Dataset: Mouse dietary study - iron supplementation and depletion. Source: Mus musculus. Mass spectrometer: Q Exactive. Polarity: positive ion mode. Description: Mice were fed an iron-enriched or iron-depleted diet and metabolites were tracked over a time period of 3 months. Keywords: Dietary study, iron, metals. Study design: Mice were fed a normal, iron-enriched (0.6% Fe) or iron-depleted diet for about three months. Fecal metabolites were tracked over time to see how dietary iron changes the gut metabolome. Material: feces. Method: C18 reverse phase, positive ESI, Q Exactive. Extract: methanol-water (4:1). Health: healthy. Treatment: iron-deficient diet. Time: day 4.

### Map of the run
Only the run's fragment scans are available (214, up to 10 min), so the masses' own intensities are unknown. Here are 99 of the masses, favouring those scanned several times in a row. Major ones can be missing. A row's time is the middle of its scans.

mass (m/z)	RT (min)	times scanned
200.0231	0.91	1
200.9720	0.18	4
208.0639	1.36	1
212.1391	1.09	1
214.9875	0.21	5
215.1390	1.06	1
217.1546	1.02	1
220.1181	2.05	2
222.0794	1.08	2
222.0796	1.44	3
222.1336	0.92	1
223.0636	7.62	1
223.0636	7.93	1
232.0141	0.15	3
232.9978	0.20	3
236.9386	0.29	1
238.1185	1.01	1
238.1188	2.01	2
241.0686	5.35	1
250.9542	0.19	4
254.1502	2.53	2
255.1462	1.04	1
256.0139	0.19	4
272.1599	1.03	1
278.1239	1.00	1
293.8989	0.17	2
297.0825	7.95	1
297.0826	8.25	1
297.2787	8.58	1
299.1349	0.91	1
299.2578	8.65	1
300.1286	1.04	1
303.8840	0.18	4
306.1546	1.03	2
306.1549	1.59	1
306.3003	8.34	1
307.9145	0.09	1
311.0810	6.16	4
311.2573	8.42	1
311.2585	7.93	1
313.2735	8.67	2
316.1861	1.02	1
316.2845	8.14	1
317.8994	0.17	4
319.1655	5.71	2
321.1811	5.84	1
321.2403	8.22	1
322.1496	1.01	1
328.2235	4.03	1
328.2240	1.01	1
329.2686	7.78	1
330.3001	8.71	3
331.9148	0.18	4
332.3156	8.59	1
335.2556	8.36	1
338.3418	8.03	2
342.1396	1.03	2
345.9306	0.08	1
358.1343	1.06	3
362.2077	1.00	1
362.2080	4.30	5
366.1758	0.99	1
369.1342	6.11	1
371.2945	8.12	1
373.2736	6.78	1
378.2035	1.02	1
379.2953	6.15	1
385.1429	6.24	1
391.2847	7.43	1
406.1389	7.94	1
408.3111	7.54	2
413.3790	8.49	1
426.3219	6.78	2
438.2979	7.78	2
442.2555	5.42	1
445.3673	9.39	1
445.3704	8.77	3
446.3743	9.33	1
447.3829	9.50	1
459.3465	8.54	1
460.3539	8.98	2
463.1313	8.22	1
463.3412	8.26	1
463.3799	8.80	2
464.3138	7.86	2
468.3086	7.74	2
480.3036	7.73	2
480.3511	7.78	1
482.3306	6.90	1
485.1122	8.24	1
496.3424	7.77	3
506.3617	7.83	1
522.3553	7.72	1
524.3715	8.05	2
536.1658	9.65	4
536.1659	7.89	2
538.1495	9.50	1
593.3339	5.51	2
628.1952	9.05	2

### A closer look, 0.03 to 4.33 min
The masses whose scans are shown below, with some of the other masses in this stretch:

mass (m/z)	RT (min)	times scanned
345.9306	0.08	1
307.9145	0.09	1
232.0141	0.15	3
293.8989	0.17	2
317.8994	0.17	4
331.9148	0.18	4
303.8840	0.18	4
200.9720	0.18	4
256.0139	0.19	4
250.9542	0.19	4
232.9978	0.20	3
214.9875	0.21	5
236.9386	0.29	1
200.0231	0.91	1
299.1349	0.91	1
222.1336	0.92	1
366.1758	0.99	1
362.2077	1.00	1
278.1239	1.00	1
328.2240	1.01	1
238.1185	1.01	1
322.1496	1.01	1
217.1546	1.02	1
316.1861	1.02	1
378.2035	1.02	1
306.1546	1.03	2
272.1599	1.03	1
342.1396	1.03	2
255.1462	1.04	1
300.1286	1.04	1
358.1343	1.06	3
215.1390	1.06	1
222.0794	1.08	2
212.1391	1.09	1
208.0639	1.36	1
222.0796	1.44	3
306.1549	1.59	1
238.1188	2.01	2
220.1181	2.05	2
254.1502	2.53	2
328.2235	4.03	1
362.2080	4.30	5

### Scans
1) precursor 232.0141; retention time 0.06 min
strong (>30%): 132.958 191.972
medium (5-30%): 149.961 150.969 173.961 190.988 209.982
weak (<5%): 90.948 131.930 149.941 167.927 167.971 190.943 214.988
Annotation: Reads as inorganic or metal-containing ion. (p = 0.80)

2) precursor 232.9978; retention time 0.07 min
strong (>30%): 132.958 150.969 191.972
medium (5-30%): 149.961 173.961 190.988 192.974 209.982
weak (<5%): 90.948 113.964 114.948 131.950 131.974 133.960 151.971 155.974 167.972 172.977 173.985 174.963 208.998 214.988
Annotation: Reads as inorganic or metal-containing ion. (p = 0.80)

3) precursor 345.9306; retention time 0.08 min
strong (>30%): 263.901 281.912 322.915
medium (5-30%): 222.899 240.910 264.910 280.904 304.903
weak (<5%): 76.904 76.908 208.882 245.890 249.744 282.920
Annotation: Reads as inorganic or metal-containing ion. (p = 0.80)

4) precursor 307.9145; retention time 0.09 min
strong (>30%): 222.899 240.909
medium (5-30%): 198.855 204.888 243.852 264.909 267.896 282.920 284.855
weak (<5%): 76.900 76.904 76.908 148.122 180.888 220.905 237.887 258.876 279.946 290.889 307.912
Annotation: Reads as inorganic or metal-containing ion. (p = 0.80)

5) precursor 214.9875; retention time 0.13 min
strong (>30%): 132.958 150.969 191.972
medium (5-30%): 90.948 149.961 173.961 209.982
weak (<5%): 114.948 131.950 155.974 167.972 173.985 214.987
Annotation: Reads as inorganic or metal-containing ion. (p = 0.80)

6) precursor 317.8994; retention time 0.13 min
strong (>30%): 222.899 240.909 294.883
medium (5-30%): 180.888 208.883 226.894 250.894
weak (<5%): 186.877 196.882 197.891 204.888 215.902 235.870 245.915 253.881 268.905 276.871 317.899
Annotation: Reads as inorganic or metal-containing ion. (p = 0.80)

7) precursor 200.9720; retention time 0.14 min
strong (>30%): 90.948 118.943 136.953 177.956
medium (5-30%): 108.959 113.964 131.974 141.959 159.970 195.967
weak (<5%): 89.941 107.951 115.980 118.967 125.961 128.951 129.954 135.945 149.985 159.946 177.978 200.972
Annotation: Reads as inorganic or metal-containing ion. (p = 0.80)

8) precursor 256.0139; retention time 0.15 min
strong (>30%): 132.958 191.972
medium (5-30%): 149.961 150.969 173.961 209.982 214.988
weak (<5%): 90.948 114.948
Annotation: Reads as inorganic or metal-containing ion. (p = 0.80)

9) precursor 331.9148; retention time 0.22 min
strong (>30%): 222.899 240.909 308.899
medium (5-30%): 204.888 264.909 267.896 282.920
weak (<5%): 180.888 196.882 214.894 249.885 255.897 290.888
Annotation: Reads as inorganic or metal-containing ion. (p = 0.80)

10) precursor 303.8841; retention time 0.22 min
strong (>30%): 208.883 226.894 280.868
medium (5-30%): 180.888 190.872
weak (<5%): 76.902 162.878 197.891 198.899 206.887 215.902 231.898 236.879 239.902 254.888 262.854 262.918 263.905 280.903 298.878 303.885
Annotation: Reads as inorganic or metal-containing ion. (p = 0.80)

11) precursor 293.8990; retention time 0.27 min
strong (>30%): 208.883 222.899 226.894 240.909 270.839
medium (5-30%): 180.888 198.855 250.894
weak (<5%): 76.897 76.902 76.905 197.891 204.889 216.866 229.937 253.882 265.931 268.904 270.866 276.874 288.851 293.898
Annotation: Reads as inorganic or metal-containing ion. (p = 0.80)

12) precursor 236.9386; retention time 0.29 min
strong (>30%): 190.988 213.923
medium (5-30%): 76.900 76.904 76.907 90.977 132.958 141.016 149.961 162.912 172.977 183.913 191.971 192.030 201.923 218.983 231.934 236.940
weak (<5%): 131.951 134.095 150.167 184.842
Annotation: Reads as inorganic or metal-containing ion. (p = 0.80)

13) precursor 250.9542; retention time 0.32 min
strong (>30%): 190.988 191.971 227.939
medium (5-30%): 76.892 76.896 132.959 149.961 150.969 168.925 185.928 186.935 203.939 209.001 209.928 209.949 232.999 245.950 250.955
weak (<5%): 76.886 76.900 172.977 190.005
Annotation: Reads as inorganic or metal-containing ion. (p = 0.80)

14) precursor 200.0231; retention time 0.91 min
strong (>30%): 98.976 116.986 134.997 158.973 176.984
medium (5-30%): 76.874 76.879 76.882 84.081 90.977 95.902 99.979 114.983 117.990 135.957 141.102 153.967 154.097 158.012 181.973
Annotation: Reads as inorganic or metal-containing ion. (p = 0.80)

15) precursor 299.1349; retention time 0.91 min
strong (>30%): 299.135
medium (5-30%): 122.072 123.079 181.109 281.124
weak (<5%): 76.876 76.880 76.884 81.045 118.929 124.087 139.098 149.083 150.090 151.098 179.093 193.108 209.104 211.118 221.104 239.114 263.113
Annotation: C12H19N4O5+; most likely C12H18N4O5 as [M+H]+. No structure assigned. (p = 0.81).
Annotated peaks:
299.135 = C12H19N4O5+ precursor
239.114 = C10H15N4O3+ (C2H4O2 lost)
221.104 = C10H13N4O2+ (C2H6O3 lost)
209.104 = C9H13N4O2+ (C3H6O3 lost)
151.098 = C7H11N4+
149.083 = C7H9N4+
139.098 = C6H11N4+
124.087 = C6H10N3+
123.079 = C6H9N3+•
122.072 = C6H8N3+
81.045 = C4H5N2+

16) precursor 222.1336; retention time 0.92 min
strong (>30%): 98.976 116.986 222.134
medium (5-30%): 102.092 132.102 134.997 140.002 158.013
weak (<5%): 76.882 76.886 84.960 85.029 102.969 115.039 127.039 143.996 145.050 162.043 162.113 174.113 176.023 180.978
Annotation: Fragments with one fitting formula: 132.102 C6H14NO2+, 102.092 C5H12NO+.

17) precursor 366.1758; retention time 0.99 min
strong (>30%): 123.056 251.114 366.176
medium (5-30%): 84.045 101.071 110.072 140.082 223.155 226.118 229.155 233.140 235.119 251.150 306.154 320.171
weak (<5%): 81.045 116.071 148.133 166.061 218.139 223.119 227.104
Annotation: Neutral losses: CH2O2 to 320.171. Fragments with one fitting formula: 148.133 C7H18NO2+, 140.082 C6H10N3O+, 123.056 C6H7N2O+, 116.071 C5H10NO2+, 110.072 C5H8N3+, 101.071 C4H9N2O+, 84.045 C4H6NO+, 81.045 C4H5N2+. Possible markers: 110.072 (histidine immonium), 84.045 (glutamate or glutamine fragment).

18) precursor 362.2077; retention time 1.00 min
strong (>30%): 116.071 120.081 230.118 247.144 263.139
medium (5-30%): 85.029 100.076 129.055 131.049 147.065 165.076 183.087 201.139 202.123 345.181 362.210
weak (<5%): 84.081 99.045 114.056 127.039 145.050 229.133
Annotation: [M+H]+ of C19H27N3O4; a weak lead is Val-Phe-Pro, CC(C)C(N)C(=O)NC(Cc1ccccc1)C(=O)N1CCCC1C(=O)O or something close to it. (p = 0.52).
Annotated peaks:
362.210 = C19H28N3O4+ precursor
345.181 = C19H25N2O4+ (NH3 lost)
263.139 = C14H19N2O3+ (C5H9NO lost)
247.144 = C14H19N2O2+
230.118 = C14H16NO2+
202.123 = C13H16NO+
201.139 = C13H17N2+
147.065 = C6H11O4+
131.049 = C9H7O+
129.055 = C6H9O3+
120.081 = C8H10N+
116.071 = C5H10NO2+
100.076 = C5H10NO+
85.029 = C4H5O2+

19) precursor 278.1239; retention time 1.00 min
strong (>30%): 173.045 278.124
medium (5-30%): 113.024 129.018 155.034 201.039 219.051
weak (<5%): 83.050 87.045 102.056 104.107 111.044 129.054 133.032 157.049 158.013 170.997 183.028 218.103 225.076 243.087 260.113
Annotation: Tentatively C[N+](C)(C)CCOC(=O)CC(O)(CC(=O)O)C(=O)O (C11H20NO7, [M]+). (p = 0.57).
Annotated peaks:
278.124 = C11H20NO7+ precursor
260.113 = C11H18NO6+ (H2O lost)
243.087 = C11H15O6+ (H2O + NH3 lost)
225.076 = C11H13O5+ (2 H2O + NH3 lost)
219.051 = C8H11O7+ (C3H9N lost)
218.103 = C9H16NO5+ (C2H4O2 lost)
201.039 = C8H9O6+
173.045 = C7H9O5+
157.049 = C7H9O4+
129.018 = C5H5O4+
113.024 = C5H5O3+
111.044 = C6H7O2+
104.107 = C5H14NO+
102.056 = C4H8NO2+
87.045 = C4H7O2+
Possible structures for C11H20NO7 [M]+ (probability):
C[N+](C)(C)CCOC(=O)CC(O)(CC(=O)O)C(=O)O, p=0.57
C[N+](C)(C)CCOC(=O)C(O)(CC(=O)O)CC(=O)O, p=0.12
C[N+](C)(C)CCOC(=O)CC(C(=O)O)C(O)C(=O)O, p=0.06
other, p=0.25

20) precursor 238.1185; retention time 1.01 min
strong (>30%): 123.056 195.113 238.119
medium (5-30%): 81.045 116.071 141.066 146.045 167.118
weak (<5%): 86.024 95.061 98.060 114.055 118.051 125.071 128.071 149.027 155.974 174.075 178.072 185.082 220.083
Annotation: C11H16N3O3+; most likely C11H15N3O3 as [M+H]+. No structure assigned. (p = 0.83).
Annotated peaks:
238.119 = C11H16N3O3+ precursor
195.113 = C10H15N2O2+ (HNCO lost)
167.118 = C9H15N2O+ (C2HNO2 lost)
141.066 = C6H9N2O2+ (C5H7NO lost)
123.056 = C6H7N2O+
116.071 = C5H10NO2+
95.061 = C5H7N2+
81.045 = C4H5N2+
Possible structures for C11H15N3O3 [M+H]+ (probability):
O=C(O)C1CCCN1C(=O)CCc1c[nH]cn1 (in silico), p=0.20
other, p=0.80

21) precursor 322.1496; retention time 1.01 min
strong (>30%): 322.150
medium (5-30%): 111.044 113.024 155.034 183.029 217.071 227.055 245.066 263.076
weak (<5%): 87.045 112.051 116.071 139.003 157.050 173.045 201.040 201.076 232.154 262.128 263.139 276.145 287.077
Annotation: Tentative composition C13H24NO8+. (p = 0.75).
Annotated peaks:
322.150 = C13H24NO8+ precursor
276.145 = C12H22NO6+ (CH2O2 lost)
263.076 = C10H15O8+ (C3H9N lost)
245.066 = C10H13O7+
232.154 = C11H22NO4+ (C2H2O4 lost)
227.055 = C10H11O6+
217.071 = C9H13O6+
201.076 = C9H13O5+
173.045 = C7H9O5+
157.050 = C7H9O4+
155.034 = C7H7O4+
116.071 = C5H10NO2+
113.024 = C5H5O3+
111.044 = C6H7O2+
87.045 = C4H7O2+

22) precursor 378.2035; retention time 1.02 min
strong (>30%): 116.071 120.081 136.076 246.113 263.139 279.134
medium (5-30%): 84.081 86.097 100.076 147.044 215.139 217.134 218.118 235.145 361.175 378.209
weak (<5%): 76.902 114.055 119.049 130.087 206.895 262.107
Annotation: [M+H]+ of C19H27N3O5; a weak lead is Val-Tyr-Pro, CC(C)C(N)C(=O)NC(Cc1ccc(O)cc1)C(=O)N1CCCC1C(=O)O or something close to it. (p = 0.52).
Annotated peaks:
279.134 = C14H19N2O4+ (C5H9NO lost)
263.139 = C14H19N2O3+
246.113 = C14H16NO3+
235.145 = C13H19N2O2+
218.118 = C13H16NO2+
217.134 = C13H17N2O+
215.139 = C10H19N2O3+
147.044 = C9H7O2+
136.076 = C8H10NO+
120.081 = C8H10N+
119.049 = C8H7O+
116.071 = C5H10NO2+
100.076 = C5H10NO+
86.097 = C5H12N+
84.081 = C5H10N+
Possible structures for C19H27N3O5 [M+H]+ (probability):
Val-Tyr-Pro, CC(C)C(N)C(=O)NC(Cc1ccc(O)cc1)C(=O)N1CCCC1C(=O)O, p=0.13
NCCCCC(=O)NC(Cc1ccc(O)cc1)C(=O)N1CCCC1C(=O)O (in silico), p=0.11
Tyr-Val-Pro, CC(C)C(NC(=O)C(N)Cc1ccc(O)cc1)C(=O)N1CCCC1C(=O)O, p=0.07
other, p=0.69

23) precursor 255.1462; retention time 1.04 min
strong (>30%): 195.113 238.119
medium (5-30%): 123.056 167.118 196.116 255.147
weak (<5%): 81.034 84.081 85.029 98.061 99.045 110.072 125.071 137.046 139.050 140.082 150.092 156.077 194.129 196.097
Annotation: C11H19N4O3+; most likely C11H18N4O3 as [M+H]+. No structure assigned. (p = 0.76).
Annotated peaks:
255.147 = C11H19N4O3+ precursor
238.119 = C11H16N3O3+ (NH3 lost)
195.113 = C10H15N2O2+ (CH4N2O lost)
167.118 = C9H15N2O+ (C2H4N2O2 lost)
123.056 = C6H7N2O+
Possible structures for C11H18N4O3 [M+H]+ (probability):
NC(=O)NCCCC1NC(=O)C2CCCN2C1=O (in silico), p=0.22
other, p=0.78

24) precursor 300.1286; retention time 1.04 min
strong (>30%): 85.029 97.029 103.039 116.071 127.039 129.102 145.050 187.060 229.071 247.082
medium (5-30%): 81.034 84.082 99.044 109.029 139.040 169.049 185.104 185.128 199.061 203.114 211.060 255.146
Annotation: Ion formula C10H22NO9+; adduct and structure open. A better scan would help confirm this. (p = 0.92).
Annotated peaks:
247.082 = C10H15O7+ (2 H2O + NH3 lost)
229.071 = C10H13O6+
211.060 = C10H11O5+
199.061 = C9H11O5+
187.060 = C8H11O5+
169.049 = C8H9O4+
145.050 = C6H9O4+
139.040 = C7H7O3+
127.039 = C6H7O3+
109.029 = C6H5O2+
103.039 = C4H7O3+
99.044 = C5H7O2+
97.029 = C5H5O2+
85.029 = C4H5O2+
81.034 = C5H5O+

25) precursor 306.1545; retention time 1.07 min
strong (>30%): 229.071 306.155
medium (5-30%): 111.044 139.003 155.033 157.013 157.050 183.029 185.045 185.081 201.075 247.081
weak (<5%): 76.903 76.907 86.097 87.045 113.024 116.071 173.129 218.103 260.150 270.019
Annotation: Tentative composition C13H24NO7+. (p = 0.81).
Annotated peaks:
306.155 = C13H24NO7+ precursor
260.150 = C12H22NO5+ (CH2O2 lost)
247.081 = C10H15O7+ (C3H9N lost)
229.071 = C10H13O6+
201.075 = C9H13O5+
185.081 = C9H13O4+
157.050 = C7H9O4+
157.013 = C6H5O5+
155.033 = C7H7O4+
113.024 = C5H5O3+
111.044 = C6H7O2+
87.045 = C4H7O2+

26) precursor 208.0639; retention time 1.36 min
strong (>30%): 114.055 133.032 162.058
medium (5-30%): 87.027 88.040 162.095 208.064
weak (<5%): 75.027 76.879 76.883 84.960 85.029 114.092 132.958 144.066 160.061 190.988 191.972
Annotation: [M+H]+ of C7H13NO4S, probably 2-(carboxymethylamino)-4-methylsulfanylbutanoic acid, CSCCC(NCC(=O)O)C(=O)O. (p = 0.74).
Annotated peaks:
208.064 = C7H14NO4S+ precursor
162.058 = C6H12NO2S+ (CH2O2 lost)
133.032 = C5H9O2S+ (C2H5NO2 lost)
114.092 = C6H12NO+ (CH2O3S lost)
114.055 = C5H8NO2+ (C2H6O2S lost)
88.040 = C3H6NO2+
87.027 = C4H7S+
Possible structures for C7H13NO4S [M+H]+ (probability):
2-(carboxymethylamino)-4-methylsulfanylbutanoic acid, CSCCC(NCC(=O)O)C(=O)O, p=0.74
other, p=0.26

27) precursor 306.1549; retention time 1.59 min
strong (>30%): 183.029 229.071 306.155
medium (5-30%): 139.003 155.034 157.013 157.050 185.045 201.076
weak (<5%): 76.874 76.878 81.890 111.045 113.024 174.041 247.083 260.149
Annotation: Tentative composition C13H24NO7+. (p = 0.71).
Annotated peaks:
306.155 = C13H24NO7+ precursor
229.071 = C10H13O6+
201.076 = C9H13O5+
157.050 = C7H9O4+
157.013 = C6H5O5+
155.034 = C7H7O4+
113.024 = C5H5O3+
111.045 = C6H7O2+

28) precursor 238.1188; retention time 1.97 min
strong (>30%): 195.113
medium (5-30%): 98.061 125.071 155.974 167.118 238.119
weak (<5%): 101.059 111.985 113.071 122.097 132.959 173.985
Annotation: Neutral losses: HNCO to 195.113. Ranked ion formulas (unconfirmed): C11H16N3O3+ 0.86. The first would be C11H15N3O3 as [M+H]+. Assuming C11H16N3O3+: fragment formulas: 195.113 C10H15N2O2+, 167.118 C9H15N2O+, 125.071 C6H9N2O+, 98.061 C5H8NO+.

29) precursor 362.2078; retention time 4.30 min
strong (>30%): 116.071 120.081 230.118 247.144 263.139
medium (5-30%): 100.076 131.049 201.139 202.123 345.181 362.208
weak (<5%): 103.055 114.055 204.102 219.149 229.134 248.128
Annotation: [M+H]+ of C19H27N3O4; a weak lead is Val-Phe-Pro, CC(C)C(N)C(=O)NC(Cc1ccccc1)C(=O)N1CCCC1C(=O)O or something close to it. (p = 0.52). Likely class: Carboxylic acids and derivatives.
Annotated peaks:
362.208 = C19H28N3O4+ precursor
345.181 = C19H25N2O4+ (NH3 lost)
263.139 = C14H19N2O3+ (C5H9NO lost)
247.144 = C14H19N2O2+
230.118 = C14H16NO2+
202.123 = C13H16NO+
201.139 = C13H17N2+
131.049 = C9H7O+
120.081 = C8H10N+
116.071 = C5H10NO2+
100.076 = C5H10NO+

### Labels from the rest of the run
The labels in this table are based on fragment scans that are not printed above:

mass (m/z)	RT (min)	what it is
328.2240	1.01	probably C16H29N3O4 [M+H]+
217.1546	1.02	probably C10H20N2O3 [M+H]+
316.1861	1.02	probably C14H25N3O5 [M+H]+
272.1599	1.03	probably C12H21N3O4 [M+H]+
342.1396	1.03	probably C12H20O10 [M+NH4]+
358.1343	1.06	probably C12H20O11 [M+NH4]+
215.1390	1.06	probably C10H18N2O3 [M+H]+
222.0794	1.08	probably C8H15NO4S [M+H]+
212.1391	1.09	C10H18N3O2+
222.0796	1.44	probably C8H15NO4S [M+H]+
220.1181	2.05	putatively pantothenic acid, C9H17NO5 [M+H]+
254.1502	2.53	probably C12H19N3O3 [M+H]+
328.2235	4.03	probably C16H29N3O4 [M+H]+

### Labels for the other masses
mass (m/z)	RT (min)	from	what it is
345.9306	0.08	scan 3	probably an inorganic or metal-containing ion
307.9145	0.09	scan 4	probably an inorganic or metal-containing ion
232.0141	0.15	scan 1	probably an inorganic or metal-containing ion
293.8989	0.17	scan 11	probably an inorganic or metal-containing ion
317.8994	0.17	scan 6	probably an inorganic or metal-containing ion
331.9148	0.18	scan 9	probably an inorganic or metal-containing ion
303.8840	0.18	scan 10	probably an inorganic or metal-containing ion
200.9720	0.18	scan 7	probably an inorganic or metal-containing ion
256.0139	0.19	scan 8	probably an inorganic or metal-containing ion
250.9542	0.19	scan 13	probably an inorganic or metal-containing ion
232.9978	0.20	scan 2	probably an inorganic or metal-containing ion
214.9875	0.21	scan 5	probably an inorganic or metal-containing ion
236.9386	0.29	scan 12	probably an inorganic or metal-containing ion
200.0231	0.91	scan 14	probably an inorganic or metal-containing ion
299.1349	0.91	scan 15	probably C12H18N4O5 [M+H]+
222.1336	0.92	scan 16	unknown
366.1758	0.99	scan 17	unknown
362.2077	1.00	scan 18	tentatively Val-Phe-Pro or an isomer, C19H27N3O4 [M+H]+
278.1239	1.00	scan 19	tentatively C[N+](C)(C)CCOC(=O)CC(O)(CC(=O)O)C(=O)O, C11H20NO7 [M]+
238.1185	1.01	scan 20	probably C11H15N3O3 [M+H]+
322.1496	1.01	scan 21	tentatively C13H24NO8+
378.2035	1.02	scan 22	tentatively Val-Tyr-Pro or an isomer, C19H27N3O5 [M+H]+
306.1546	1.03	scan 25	tentatively C13H24NO7+
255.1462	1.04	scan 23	probably C11H18N4O3 [M+H]+
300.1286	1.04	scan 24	probably C10H22NO9+
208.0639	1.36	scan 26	likely 2-(carboxymethylamino)-4-methylsulfanylbutanoic acid, C7H13NO4S [M+H]+
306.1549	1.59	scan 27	tentatively C13H24NO7+
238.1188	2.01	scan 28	unknown
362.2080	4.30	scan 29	tentatively Val-Phe-Pro or an isomer, C19H27N3O4 [M+H]+